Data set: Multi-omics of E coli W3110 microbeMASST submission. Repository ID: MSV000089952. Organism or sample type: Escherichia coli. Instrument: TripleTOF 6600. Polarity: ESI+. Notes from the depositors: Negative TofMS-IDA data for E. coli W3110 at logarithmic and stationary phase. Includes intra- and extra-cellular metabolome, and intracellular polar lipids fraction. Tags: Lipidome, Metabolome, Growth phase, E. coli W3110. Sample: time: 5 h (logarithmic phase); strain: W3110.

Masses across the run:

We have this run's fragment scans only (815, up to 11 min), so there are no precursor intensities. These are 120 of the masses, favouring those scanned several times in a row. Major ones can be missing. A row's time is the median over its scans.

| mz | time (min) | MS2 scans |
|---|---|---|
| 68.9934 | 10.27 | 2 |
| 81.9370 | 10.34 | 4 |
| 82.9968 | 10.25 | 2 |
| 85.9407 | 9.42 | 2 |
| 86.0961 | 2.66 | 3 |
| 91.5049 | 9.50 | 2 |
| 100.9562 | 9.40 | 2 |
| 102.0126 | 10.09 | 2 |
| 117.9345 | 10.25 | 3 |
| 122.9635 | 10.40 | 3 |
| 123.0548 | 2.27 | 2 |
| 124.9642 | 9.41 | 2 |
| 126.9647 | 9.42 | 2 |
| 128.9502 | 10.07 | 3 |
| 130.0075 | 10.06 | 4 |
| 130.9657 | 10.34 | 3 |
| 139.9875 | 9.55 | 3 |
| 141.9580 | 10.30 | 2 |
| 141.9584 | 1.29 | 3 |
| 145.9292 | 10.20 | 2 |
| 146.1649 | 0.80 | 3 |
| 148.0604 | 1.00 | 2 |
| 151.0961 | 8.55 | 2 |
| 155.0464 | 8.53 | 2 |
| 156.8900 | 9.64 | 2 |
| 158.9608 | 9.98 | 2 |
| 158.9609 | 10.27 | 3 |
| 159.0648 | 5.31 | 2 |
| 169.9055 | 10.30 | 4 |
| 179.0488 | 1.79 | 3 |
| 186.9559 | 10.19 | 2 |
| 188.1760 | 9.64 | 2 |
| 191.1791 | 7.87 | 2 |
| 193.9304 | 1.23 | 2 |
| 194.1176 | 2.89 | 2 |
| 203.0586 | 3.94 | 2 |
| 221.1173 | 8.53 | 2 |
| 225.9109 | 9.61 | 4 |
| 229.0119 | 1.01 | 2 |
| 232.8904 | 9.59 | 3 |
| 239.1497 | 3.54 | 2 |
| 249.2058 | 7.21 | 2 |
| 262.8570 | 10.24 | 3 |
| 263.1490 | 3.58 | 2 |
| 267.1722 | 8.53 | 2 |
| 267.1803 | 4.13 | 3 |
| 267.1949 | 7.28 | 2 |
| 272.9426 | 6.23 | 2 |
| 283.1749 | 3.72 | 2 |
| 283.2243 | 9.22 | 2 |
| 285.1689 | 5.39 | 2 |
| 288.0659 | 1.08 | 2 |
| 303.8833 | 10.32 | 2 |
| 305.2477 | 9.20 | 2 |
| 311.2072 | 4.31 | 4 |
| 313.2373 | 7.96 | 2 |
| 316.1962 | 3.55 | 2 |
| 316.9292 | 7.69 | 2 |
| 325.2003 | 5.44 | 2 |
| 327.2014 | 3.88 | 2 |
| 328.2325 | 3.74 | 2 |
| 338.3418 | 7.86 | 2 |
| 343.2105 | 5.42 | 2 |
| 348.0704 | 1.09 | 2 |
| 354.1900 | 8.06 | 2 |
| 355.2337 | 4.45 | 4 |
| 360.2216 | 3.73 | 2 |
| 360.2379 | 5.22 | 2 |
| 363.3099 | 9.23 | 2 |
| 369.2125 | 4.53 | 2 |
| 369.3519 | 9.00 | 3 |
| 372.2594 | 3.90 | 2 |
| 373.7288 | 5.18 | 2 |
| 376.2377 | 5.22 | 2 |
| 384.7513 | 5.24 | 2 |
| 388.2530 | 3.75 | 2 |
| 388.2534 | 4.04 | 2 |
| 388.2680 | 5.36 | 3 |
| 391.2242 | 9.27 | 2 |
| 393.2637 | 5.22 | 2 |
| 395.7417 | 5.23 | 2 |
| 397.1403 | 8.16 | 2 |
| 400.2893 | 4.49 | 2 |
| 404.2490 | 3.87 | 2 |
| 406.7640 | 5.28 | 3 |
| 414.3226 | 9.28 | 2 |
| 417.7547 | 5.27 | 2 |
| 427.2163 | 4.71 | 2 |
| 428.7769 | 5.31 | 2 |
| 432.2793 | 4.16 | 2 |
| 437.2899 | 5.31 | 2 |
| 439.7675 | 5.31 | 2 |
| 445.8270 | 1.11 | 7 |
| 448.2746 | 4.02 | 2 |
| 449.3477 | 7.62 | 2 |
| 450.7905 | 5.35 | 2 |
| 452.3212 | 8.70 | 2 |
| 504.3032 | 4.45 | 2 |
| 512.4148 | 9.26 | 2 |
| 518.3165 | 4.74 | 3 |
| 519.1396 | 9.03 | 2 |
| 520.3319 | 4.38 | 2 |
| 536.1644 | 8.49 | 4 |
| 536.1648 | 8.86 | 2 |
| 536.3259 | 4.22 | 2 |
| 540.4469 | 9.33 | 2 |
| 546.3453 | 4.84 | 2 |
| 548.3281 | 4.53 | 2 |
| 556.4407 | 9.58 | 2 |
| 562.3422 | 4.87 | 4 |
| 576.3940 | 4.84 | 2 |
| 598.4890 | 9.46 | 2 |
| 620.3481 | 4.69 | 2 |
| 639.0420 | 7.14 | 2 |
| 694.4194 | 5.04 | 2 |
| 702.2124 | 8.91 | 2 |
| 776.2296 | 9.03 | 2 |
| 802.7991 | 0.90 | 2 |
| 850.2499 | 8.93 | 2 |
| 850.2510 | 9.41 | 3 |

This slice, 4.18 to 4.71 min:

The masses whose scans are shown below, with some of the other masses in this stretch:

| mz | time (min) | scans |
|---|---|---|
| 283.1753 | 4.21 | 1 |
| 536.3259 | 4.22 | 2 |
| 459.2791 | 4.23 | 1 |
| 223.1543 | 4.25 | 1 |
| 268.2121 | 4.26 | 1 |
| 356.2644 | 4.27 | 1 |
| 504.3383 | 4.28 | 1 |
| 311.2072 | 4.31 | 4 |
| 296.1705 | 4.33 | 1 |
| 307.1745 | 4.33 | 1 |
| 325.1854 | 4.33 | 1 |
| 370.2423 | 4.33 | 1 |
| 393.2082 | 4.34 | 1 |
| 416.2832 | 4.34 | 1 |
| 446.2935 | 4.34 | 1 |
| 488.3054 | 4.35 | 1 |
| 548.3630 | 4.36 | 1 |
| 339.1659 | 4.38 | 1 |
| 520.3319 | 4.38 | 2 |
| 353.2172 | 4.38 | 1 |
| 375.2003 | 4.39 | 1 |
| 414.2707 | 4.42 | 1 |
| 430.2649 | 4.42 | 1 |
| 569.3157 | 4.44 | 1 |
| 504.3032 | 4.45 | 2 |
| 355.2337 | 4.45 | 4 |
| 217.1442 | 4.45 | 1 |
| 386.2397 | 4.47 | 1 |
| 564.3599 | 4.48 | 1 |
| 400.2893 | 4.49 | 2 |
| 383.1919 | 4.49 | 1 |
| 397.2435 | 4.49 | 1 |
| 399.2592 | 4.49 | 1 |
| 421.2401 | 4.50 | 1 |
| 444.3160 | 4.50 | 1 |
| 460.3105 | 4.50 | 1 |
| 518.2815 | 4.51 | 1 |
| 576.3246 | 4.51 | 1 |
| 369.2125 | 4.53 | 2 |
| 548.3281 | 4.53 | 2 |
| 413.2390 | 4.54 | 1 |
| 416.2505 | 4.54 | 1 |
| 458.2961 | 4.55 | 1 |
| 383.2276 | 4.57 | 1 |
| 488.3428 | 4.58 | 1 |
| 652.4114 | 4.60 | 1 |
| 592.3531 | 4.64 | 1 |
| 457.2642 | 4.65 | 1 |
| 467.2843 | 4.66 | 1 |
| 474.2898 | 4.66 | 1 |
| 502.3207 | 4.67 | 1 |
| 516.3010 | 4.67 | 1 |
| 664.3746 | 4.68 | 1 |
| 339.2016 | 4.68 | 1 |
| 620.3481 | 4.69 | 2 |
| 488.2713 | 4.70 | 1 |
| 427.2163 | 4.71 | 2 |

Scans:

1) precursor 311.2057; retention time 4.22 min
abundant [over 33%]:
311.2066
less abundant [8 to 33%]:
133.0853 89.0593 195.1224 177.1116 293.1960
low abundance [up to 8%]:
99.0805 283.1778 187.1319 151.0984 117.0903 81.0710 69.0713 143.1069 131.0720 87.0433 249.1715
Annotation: Likely formula C14H30O7 ([M+H]+, ion C14H31O7+). Estimated probability 0.97. Likely class: Organooxygen compounds.
Annotated peaks:
- 89.0593: C4H9O2+
- 99.0805: C6H11O+
- 117.0903: C6H13O2+ (loss of C8H18O5)
- 133.0853: C6H13O3+ (loss of C8H18O4)
- 143.1069: C8H15O2+
- 177.1116: C8H17O4+ (loss of C6H14O3)
- 195.1224: C8H19O5+ (loss of C6H12O2)
- 293.1960: C14H29O6+ (loss of H2O)
- 311.2066: C14H31O7+ precursor
Structure candidates for C14H30O7 [M+H]+, most likely first:
- CCC(CO)(CO)COCCOCCOCCOCCO, p=49%
- none of these, p=51%

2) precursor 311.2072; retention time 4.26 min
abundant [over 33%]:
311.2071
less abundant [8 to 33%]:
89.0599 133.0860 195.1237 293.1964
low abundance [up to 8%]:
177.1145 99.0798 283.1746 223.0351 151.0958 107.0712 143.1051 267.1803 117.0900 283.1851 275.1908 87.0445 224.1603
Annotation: Likely formula C14H30O7 ([M+H]+, ion C14H31O7+). This scan alone may not settle the call. Estimated probability 0.91.
Annotated peaks:
- 87.0445: C4H7O2+
- 89.0599: C4H9O2+
- 99.0798: C6H11O+
- 117.0900: C6H13O2+ (loss of C8H18O5)
- 133.0860: C6H13O3+ (loss of C8H18O4)
- 143.1051: C8H15O2+
- 151.0958: C6H15O4+ (loss of C8H16O3)
- 267.1803: C12H27O6+ (loss of C2H4O)
- 283.1746: C12H27O7+ (loss of C2H4)
- 293.1964: C14H29O6+ (loss of H2O)
- 311.2071: C14H31O7+ precursor
Structure candidates for C14H30O7 [M+H]+, most likely first:
- CCC(CO)(CO)COCCOCCOCCOCCO, p=44%
- none of these, p=56%

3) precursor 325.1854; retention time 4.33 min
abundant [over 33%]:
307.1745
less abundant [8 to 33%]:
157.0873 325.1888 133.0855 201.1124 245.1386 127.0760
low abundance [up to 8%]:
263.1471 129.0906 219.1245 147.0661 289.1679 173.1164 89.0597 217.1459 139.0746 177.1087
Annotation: Neutral losses: H2O to 307.1745. Candidate ion formulas, none certain: C14H29O8+ 0.81; C13H26N4NaO4+ 0.10. Top candidate: [M+H]+ of C14H28O8. Assuming C14H29O8+: assigned ions: 307.1745 C14H27O7+, 263.1471 C12H23O6+, 245.1386 C12H21O5+, 133.0855 C6H13O3+, 129.0906 C7H13O2+, 127.0760 C7H11O2+. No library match.

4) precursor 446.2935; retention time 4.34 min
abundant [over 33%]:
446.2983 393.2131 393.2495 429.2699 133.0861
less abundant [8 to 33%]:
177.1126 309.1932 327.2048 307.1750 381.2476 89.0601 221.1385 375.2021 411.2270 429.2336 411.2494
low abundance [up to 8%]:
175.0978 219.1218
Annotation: By mass alone: 133.0861 C6H13O3+, 89.0601 C4H9O2+. No formula scored well. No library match.

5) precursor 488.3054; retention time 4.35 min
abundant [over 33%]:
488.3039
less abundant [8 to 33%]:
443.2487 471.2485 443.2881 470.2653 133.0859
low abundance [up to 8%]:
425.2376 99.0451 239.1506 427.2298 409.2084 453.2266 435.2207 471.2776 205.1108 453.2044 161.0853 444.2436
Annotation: Neutral losses: NH3 to 471.2776, C2H7N to 443.2487. By mass alone: 133.0859 C6H13O3+. No formula scored well. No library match.

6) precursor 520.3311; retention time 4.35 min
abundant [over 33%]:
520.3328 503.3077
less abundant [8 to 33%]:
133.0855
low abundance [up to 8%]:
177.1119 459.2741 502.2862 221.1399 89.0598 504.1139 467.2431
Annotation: Likely undecaethylene glycol, OCCOCCOCCOCCOCCOCCOCCOCCOCCOCCOCCO (C22H46O12, [M+NH4]+). Estimated probability 0.83. Likely class: Organooxygen compounds.
Annotated peaks:
- 133.0855: C6H13O3+ from *CCOCCOCCO
- 177.1119: C8H17O4+ from *CCOCCOCCOCCO
- 503.3077: C22H47O12+ (loss of NH3)
- 520.3328: C22H50NO12+ precursor
Structure candidates for C22H46O12 [M+NH4]+, most likely first:
- undecaethylene glycol, OCCOCCOCCOCCOCCOCCOCCOCCOCCOCCOCCO, p=83%
- none of these, p=17%

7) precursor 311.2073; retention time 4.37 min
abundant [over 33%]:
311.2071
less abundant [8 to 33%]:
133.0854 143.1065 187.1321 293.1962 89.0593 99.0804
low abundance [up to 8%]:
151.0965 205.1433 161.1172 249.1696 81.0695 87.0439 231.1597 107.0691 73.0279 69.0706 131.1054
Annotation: Likely formula C14H30O7 ([M+H]+, ion C14H31O7+). Estimated probability 0.94.
Annotated peaks:
- 69.0706: C5H9+
- 73.0279: C3H5O2+
- 81.0695: C6H9+
- 87.0439: C4H7O2+
- 89.0593: C4H9O2+
- 99.0804: C6H11O+
- 107.0691: C4H11O3+
- 131.1054: C7H15O2+ (loss of C7H16O5)
- 133.0854: C6H13O3+ (loss of C8H18O4)
- 143.1065: C8H15O2+
- 151.0965: C6H15O4+ (loss of C8H16O3)
- 161.1172: C8H17O3+ (loss of C6H14O4)
- 205.1433: C10H21O4+ (loss of C4H10O3)
- 231.1597: C12H23O4+
- 249.1696: C12H25O5+ (loss of C2H6O2)
- 293.1962: C14H29O6+ (loss of H2O)
- 311.2071: C14H31O7+ precursor

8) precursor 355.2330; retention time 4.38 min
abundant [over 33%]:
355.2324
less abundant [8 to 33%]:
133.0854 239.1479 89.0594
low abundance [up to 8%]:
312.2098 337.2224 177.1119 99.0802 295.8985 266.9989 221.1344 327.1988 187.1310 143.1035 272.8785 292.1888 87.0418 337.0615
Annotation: Best ion formula, uncertain: C16H35O8+. Estimated probability 0.57.
Annotated peaks:
- 89.0594: C4H9O2+
- 99.0802: C6H11O+
- 133.0854: C6H13O3+
- 177.1119: C8H17O4+ (loss of C8H18O4)
- 187.1310: C10H19O3+
- 239.1479: C10H23O6+ (loss of C6H12O2)
- 327.1988: C14H31O8+ (loss of C2H4)
- 337.2224: C16H33O7+ (loss of H2O)
- 355.2324: C16H35O8+ precursor
Structure candidates for C16H34O8 [M+H]+, most likely first:
- OCCOCCOCCOCCCCOCCOCCOCCO, p=21%
- CCOCCOCCOCCOCCOCCOCCOCCO, p=10%
- CCCCOC(O)COCCOCCOCCOCCOCCO, p=6%
- OCCOCCOCCCCOC(O)CCCOCCOCCO, p=5%
- CCC(COCCOCCOCCO)OCCOCCOCCO, p=5%
- none of these, p=53%

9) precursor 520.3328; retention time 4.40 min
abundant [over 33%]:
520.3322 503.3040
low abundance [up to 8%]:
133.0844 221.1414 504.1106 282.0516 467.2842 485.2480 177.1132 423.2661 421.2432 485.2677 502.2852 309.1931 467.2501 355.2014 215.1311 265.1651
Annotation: Likely undecaethylene glycol, OCCOCCOCCOCCOCCOCCOCCOCCOCCOCCOCCO (C22H46O12, [M+NH4]+). Estimated probability 0.80. Likely class: Organooxygen compounds. This scan alone may not settle the call.
Annotated peaks:
- 133.0844: C6H13O3+ from *CCOCCOCCO
- 221.1414: C13H19NO2+•
- 421.2432: C20H37O9+
- 467.2842: C22H43O10+ (loss of 2 H2O + NH3)
- 503.3040: C22H47O12+ (loss of NH3)
- 520.3322: C22H50NO12+ precursor
Structure candidates for C22H46O12 [M+NH4]+, most likely first:
- undecaethylene glycol, OCCOCCOCCOCCOCCOCCOCCOCCOCCOCCOCCO, p=80%
- none of these, p=20%

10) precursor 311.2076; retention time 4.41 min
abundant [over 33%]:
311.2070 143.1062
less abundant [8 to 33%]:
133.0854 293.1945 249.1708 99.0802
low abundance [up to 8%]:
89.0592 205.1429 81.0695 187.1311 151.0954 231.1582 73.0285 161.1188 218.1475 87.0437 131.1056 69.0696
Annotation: Likely formula C14H30O7 ([M+H]+, ion C14H31O7+). Estimated probability 0.91.
Annotated peaks:
- 73.0285: C3H5O2+
- 81.0695: C6H9+
- 87.0437: C4H7O2+
- 89.0592: C4H9O2+
- 99.0802: C6H11O+
- 133.0854: C6H13O3+ (loss of C8H18O4)
- 143.1062: C8H15O2+
- 151.0954: C6H15O4+ (loss of C8H16O3)
- 205.1429: C10H21O4+ (loss of C4H10O3)
- 231.1582: C12H23O4+
- 293.1945: C14H29O6+ (loss of H2O)
- 311.2070: C14H31O7+ precursor

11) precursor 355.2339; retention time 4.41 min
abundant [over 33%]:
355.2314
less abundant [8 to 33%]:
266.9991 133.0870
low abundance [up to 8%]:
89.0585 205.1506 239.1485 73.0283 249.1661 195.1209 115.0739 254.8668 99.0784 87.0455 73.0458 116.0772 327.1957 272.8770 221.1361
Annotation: The ion is C16H35O8+. This scan alone may not settle the call.

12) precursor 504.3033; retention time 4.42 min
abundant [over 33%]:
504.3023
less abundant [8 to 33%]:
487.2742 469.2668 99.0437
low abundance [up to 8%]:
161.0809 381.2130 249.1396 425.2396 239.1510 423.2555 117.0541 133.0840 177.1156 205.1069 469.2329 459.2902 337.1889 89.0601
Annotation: Neutral losses: NH3 to 487.2742, H2O + NH3 to 469.2668. By mass alone: 117.0541 C5H9O3+. Candidate ion formulas, none certain: C25H43N3NaO6+ 0.17. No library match.

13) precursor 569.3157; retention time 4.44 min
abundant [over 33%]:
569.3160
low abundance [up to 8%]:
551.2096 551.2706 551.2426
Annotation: Best ion formula, uncertain: C24H50NaO13+. Another ion of the same compound would help confirm this.

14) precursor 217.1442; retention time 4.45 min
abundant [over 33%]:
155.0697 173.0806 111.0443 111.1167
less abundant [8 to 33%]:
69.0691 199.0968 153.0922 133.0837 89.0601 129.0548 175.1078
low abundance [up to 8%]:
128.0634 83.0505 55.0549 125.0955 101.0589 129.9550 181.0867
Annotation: Likely formula C11H20O4 ([M+H]+, ion C11H21O4+). Estimated probability 0.93.
Annotated peaks:
- 55.0549: C4H7+ (loss of C7H14O4)
- 69.0691: C5H9+ (loss of C6H12O4)
- 89.0601: C4H9O2+ (loss of C7H12O2)
- 101.0589: C5H9O2+ (loss of C6H12O2)
- 111.0443: C6H7O2+
- 111.1167: C8H15+ (loss of C3H6O4)
- 125.0955: C8H13O+ (loss of C3H8O3)
- 129.0548: C6H9O3+ (loss of C5H12O)
- 155.0697: C8H11O3+
- 173.0806: C8H13O4+ (loss of C3H8)

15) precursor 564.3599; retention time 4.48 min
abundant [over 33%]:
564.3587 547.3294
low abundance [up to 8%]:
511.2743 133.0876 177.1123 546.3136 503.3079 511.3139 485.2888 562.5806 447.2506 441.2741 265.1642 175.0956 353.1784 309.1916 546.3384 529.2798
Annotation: Likely dodecaethylene glycol, OCCOCCOCCOCCOCCOCCOCCOCCOCCOCCOCCOCCO (C24H50O13, [M+NH4]+). This scan alone may not settle the call. Estimated probability 0.72.
Annotated peaks:
- 175.0956: C8H15O4+
- 177.1123: C8H17O4+ from *CCOCCOCCOCCO
- 265.1642: C12H25O6+ from *CCOCCOCCOCCOCCOCCO
- 503.3079: C22H47O12+ from *OCCOCCOCCOCCOCCOCCOCCOCCOCCOCCOCCO
- 547.3294: C24H51O13+ (loss of NH3)
- 564.3587: C24H54NO13+ precursor
Structure candidates for C24H50O13 [M+NH4]+, most likely first:
- dodecaethylene glycol, OCCOCCOCCOCCOCCOCCOCCOCCOCCOCCOCCOCCO, p=72%
- none of these, p=28%

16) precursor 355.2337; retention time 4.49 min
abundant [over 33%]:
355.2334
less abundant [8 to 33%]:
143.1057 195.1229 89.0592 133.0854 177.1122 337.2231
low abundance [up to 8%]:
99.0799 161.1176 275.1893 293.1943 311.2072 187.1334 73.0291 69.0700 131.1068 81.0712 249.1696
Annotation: Likely formula C16H34O8 ([M+H]+, ion C16H35O8+). Estimated probability 0.93.
Annotated peaks:
- 69.0700: C5H9+
- 73.0291: C3H5O2+
- 89.0592: C4H9O2+
- 99.0799: C6H11O+
- 131.1068: C7H15O2+
- 133.0854: C6H13O3+
- 143.1057: C8H15O2+
- 161.1176: C8H17O3+ (loss of C8H18O5)
- 177.1122: C8H17O4+ (loss of C8H18O4)
- 187.1334: C10H19O3+
- 195.1229: C8H19O5+ (loss of C8H16O3)
- 249.1696: C12H25O5+ (loss of C4H10O3)
- 293.1943: C14H29O6+ (loss of C2H6O2)
- 311.2072: C14H31O7+ (loss of C2H4O)
- 337.2231: C16H33O7+ (loss of H2O)
- 355.2334: C16H35O8+ precursor

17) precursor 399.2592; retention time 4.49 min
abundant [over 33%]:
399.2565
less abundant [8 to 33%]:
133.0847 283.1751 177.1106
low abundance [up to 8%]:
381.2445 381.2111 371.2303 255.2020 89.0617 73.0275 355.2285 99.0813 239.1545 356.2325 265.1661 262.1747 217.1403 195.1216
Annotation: Tentatively OCCOCCOCCOCCCCOCCOCCOCCOCCO or a related isomer (C18H38O9, [M+H]+). Estimated probability 0.50.
Annotated peaks:
- 73.0275: C3H5O2+
- 99.0813: C6H11O+
- 133.0847: C6H13O3+
- 177.1106: C8H17O4+
- 195.1216: C8H19O5+
- 283.1751: C12H27O7+ (loss of C6H12O2)
- 381.2445: C18H37O8+ (loss of H2O)
- 399.2565: C18H39O9+ precursor
Structure candidates for C18H38O9 [M+H]+, most likely first:
- OCCOCCOCCOCCCCOCCOCCOCCOCCO, p=35%
- OCCOCCOCCOCCCOCCCOCCOCCOCCO, p=14%
- none of these, p=51%

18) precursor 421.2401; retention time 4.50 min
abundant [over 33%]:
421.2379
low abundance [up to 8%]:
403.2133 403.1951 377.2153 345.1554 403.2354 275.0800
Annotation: Elutes with scan 17, and together they fit one molecule, C18H38O9, as [M+H]+ there and [M+Na]+ here. The ion is then C18H38NaO9+.

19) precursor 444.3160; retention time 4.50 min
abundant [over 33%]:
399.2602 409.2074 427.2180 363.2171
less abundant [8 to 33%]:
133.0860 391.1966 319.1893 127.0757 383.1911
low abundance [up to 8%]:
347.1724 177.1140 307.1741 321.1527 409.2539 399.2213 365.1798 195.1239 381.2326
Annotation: By mass alone: 133.0860 C6H13O3+, 127.0757 C7H11O2+. No formula scored well. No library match.

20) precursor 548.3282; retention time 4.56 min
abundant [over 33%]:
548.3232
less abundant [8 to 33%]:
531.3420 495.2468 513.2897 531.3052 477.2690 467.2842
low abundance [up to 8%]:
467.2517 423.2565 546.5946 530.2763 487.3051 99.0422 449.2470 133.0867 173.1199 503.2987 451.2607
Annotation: Best ion formula, uncertain: C23H50NO13+. The call may need more than this one scan.

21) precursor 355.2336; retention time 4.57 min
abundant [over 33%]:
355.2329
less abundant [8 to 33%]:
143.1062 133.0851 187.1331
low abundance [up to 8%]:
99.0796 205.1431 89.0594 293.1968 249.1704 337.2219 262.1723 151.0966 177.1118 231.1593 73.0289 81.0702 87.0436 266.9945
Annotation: Likely formula C16H34O8 ([M+H]+, ion C16H35O8+). Estimated probability 0.95. Likely class: Organooxygen compounds.
Annotated peaks:
- 73.0289: C3H5O2+
- 81.0702: C6H9+
- 87.0436: C4H7O2+
- 89.0594: C4H9O2+
- 99.0796: C6H11O+
- 133.0851: C6H13O3+
- 143.1062: C8H15O2+
- 151.0966: C6H15O4+
- 177.1118: C8H17O4+ (loss of C8H18O4)
- 187.1331: C10H19O3+
- 205.1431: C10H21O4+ (loss of C6H14O4)
- 249.1704: C12H25O5+ (loss of C4H10O3)
- 293.1968: C14H29O6+ (loss of C2H6O2)
- 337.2219: C16H33O7+ (loss of H2O)
- 355.2329: C16H35O8+ precursor
Structure candidates for C16H34O8 [M+H]+, most likely first:
- CCC(CO)(COCCOCCO)COCCOCCOCCO (in silico), p=15%
- none of these, p=85%

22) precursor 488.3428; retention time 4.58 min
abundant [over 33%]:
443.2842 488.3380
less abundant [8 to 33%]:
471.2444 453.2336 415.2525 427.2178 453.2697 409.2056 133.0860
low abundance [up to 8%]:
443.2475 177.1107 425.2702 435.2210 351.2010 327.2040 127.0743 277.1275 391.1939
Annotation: Neutral losses: C2H7N to 443.2842. By mass alone: 133.0860 C6H13O3+. No formula scored well. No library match.

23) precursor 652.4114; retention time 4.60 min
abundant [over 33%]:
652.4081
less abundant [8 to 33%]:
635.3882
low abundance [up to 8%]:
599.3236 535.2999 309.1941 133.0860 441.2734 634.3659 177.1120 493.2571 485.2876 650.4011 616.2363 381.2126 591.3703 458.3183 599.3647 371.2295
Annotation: Best ion formula, uncertain: C28H62NO15+. The call may need more than this one scan.

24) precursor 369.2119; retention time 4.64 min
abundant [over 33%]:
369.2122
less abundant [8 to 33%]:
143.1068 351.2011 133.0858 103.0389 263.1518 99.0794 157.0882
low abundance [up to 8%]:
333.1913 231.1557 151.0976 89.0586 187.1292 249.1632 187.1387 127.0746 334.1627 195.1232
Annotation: Level 4: C16H32O9 | [M+H]+.
Annotated peaks:
- 89.0586: C4H9O2+
- 99.0794: C6H11O+
- 103.0389: C4H7O3+
- 127.0746: C7H11O2+
- 133.0858: C6H13O3+
- 143.1068: C8H15O2+
- 195.1232: C8H19O5+ (loss of C8H14O4)
- 333.1913: C16H29O7+ (loss of 2 H2O)
- 351.2011: C16H31O8+ (loss of H2O)
- 369.2122: C16H33O9+ precursor

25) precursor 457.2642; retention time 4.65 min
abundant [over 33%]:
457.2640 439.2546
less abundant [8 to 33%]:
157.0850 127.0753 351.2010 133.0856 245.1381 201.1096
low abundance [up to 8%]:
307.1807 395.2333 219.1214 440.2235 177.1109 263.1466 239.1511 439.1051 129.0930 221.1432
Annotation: Neutral losses: H2O to 439.2546. Candidate ion formulas, none certain: C21H37N4O7+ 0.14. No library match.

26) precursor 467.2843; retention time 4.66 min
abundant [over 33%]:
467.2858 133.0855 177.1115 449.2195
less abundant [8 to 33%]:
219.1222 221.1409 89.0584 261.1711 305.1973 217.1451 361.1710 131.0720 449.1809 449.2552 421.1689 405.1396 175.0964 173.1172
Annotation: Best ion formula, uncertain: C22H43O10+.

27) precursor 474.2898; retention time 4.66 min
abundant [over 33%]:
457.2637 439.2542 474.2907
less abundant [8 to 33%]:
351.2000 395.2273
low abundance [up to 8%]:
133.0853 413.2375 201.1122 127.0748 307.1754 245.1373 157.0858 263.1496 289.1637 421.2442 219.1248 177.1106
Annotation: Neutral losses: NH3 to 457.2637. No formula scored well. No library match.

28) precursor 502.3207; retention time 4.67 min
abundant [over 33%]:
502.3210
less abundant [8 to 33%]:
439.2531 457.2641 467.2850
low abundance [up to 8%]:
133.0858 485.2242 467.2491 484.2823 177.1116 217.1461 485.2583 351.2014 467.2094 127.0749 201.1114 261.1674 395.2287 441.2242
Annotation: Best ion formula, uncertain: C22H48NO11+. Another ion of the same compound would help confirm this. Estimated probability 0.59.
Annotated peaks:
- 127.0749: C7H11O2+
- 133.0858: C6H13O3+
- 177.1116: C8H17O4+
- 201.1114: C10H17O4+
- 217.1461: C14H19NO+•
- 261.1674: C13H25O5+
- 439.2531: C20H39O10+
- 457.2641: C20H41O11+ (loss of C2H7N)
- 467.2850: C22H43O10+ (loss of H2O + NH3)
- 502.3210: C22H48NO11+ precursor

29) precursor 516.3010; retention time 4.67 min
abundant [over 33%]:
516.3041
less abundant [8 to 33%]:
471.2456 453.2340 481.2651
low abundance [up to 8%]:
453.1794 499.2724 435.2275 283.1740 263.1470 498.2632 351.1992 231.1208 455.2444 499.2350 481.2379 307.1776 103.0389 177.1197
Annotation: Neutral losses: NH3 to 499.2724. By mass alone: 103.0389 C4H7O3+. No formula scored well. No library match.

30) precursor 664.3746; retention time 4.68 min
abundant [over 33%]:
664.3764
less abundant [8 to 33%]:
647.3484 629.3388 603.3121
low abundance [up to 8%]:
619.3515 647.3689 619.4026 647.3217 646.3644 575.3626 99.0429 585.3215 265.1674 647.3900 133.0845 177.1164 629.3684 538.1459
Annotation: Neutral losses: NH3 to 647.3484, H2O to 646.3644, H2O + NH3 to 629.3388, CH3NO to 619.3515. Candidate ion formulas, none certain: C41H50N3O5+ 0.72. Assuming C41H50N3O5+: fragment formulas: 647.3484 C41H47N2O5+, 646.3644 C41H48N3O4+, 629.3388 C41H45N2O4+, 619.3515 C40H47N2O4+, 603.3121 C40H43O5+, 575.3626 C39H47N2O2+, 265.1674 C18H21N2+, 99.0429 C5H7O2+. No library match.

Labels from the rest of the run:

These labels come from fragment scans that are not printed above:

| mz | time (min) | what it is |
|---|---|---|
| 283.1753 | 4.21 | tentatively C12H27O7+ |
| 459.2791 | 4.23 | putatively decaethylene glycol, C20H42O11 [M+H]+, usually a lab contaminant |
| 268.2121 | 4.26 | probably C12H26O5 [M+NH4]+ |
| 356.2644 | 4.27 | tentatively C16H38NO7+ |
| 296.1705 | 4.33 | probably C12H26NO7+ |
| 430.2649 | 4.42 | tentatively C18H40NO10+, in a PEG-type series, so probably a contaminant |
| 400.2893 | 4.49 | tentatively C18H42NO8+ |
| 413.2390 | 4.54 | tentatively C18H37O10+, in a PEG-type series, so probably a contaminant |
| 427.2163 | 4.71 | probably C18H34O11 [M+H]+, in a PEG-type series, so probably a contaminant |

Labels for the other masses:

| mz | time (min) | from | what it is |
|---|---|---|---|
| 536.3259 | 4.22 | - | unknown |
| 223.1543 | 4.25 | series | probably an ethoxylated polymer, in a series with steps of C2H4O |
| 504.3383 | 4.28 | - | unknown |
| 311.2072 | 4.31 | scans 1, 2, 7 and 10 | probably C14H30O7 [M+H]+, in a PEG-type series, so probably a contaminant |
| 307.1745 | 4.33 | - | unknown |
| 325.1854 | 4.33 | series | probably an ethoxylated polymer, in a series with steps of C2H4O |
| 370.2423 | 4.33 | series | probably an ethoxylated polymer, in a series with steps of C2H4O |
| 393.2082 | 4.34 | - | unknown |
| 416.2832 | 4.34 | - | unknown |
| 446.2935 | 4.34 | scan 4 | unknown |
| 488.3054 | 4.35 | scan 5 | unknown |
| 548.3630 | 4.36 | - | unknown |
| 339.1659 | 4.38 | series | probably an ethoxylated polymer, in a series with steps of C2H4O |
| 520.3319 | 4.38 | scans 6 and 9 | likely undecaethylene glycol, C22H46O12 [M+NH4]+, usually a lab contaminant |
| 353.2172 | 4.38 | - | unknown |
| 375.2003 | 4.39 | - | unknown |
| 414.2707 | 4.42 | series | probably an ethoxylated polymer, in a series with steps of C2H4O |
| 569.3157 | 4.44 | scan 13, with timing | probably [M+Na]+ of the molecule that gives 564.3599 (likely dodecaethylene glycol), usually a lab contaminant |
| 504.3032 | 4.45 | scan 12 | unknown |
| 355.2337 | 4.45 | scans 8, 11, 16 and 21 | probably C16H34O8 [M+H]+, in a PEG-type series, so probably a contaminant |
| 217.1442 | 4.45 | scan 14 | probably C11H20O4 [M+H]+ |
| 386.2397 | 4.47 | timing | probably [M+NH4]+ of the molecule that gives 369.2125 (C16H32O9), in a PEG-type series, so probably a contaminant |
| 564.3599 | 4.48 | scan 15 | likely dodecaethylene glycol, C24H50O13 [M+NH4]+, usually a lab contaminant |
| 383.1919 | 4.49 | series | probably an ethoxylated polymer, in a series with steps of C2H4O |
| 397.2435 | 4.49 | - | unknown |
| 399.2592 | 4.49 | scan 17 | tentatively OCCOCCOCCOCCCCOCCOCCOCCOCCO or an isomer, C18H38O9 [M+H]+, usually a lab contaminant |
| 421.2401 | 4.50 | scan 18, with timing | probably [M+Na]+ of the molecule that gives 399.2592 (tentatively OCCOCCOCCOCCCCOCCOCCOCCOCCO or an isomer), usually a lab contaminant |
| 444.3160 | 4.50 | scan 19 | unknown |
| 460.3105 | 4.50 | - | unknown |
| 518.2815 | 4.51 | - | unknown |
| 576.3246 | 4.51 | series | probably an ethoxylated polymer, in a series with steps of C2H4O |
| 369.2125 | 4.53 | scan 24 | probably C16H32O9 [M+H]+, in a PEG-type series, so probably a contaminant |
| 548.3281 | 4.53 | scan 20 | tentatively C23H50NO13+ |
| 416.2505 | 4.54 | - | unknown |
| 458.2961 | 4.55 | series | probably an ethoxylated polymer, in a series with steps of C2H4O |
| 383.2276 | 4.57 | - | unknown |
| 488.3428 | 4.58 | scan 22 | unknown |
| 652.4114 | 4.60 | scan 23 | tentatively C28H62NO15+ |
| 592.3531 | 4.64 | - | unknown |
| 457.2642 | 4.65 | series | probably an ethoxylated polymer, in a series with steps of C2H4O |
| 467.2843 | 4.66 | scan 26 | tentatively C22H43O10+ |
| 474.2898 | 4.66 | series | probably an ethoxylated polymer, in a series with steps of C2H4O |
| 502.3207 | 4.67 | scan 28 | tentatively C22H48NO11+, in a PEG-type series, so probably a contaminant |
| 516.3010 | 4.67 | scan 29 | unknown |
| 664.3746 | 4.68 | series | probably an ethoxylated polymer, in a series with steps of C2H4O |
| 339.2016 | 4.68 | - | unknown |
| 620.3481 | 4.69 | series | probably an ethoxylated polymer, in a series with steps of C2H4O |
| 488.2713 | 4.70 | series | probably an ethoxylated polymer, in a series with steps of C2H4O |

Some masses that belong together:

- At 4.48 min, 2 masses probably come from one molecule, likely dodecaethylene glycol (C24H50O13), usually a lab contaminant: 564.3599 [M+NH4]+ and 569.3157 [M+Na]+.
- At 4.49 min, 2 masses probably come from one molecule, tentatively OCCOCCOCCOCCCCOCCOCCOCCOCCO or an isomer (C18H38O9), usually a lab contaminant: 399.2592 [M+H]+ and 421.2401 [M+Na]+.
- At 4.53 min, 2 masses probably come from one molecule, C16H32O9, in a PEG-type series, so probably a contaminant: 369.2125 [M+H]+ and 386.2397 [M+NH4]+.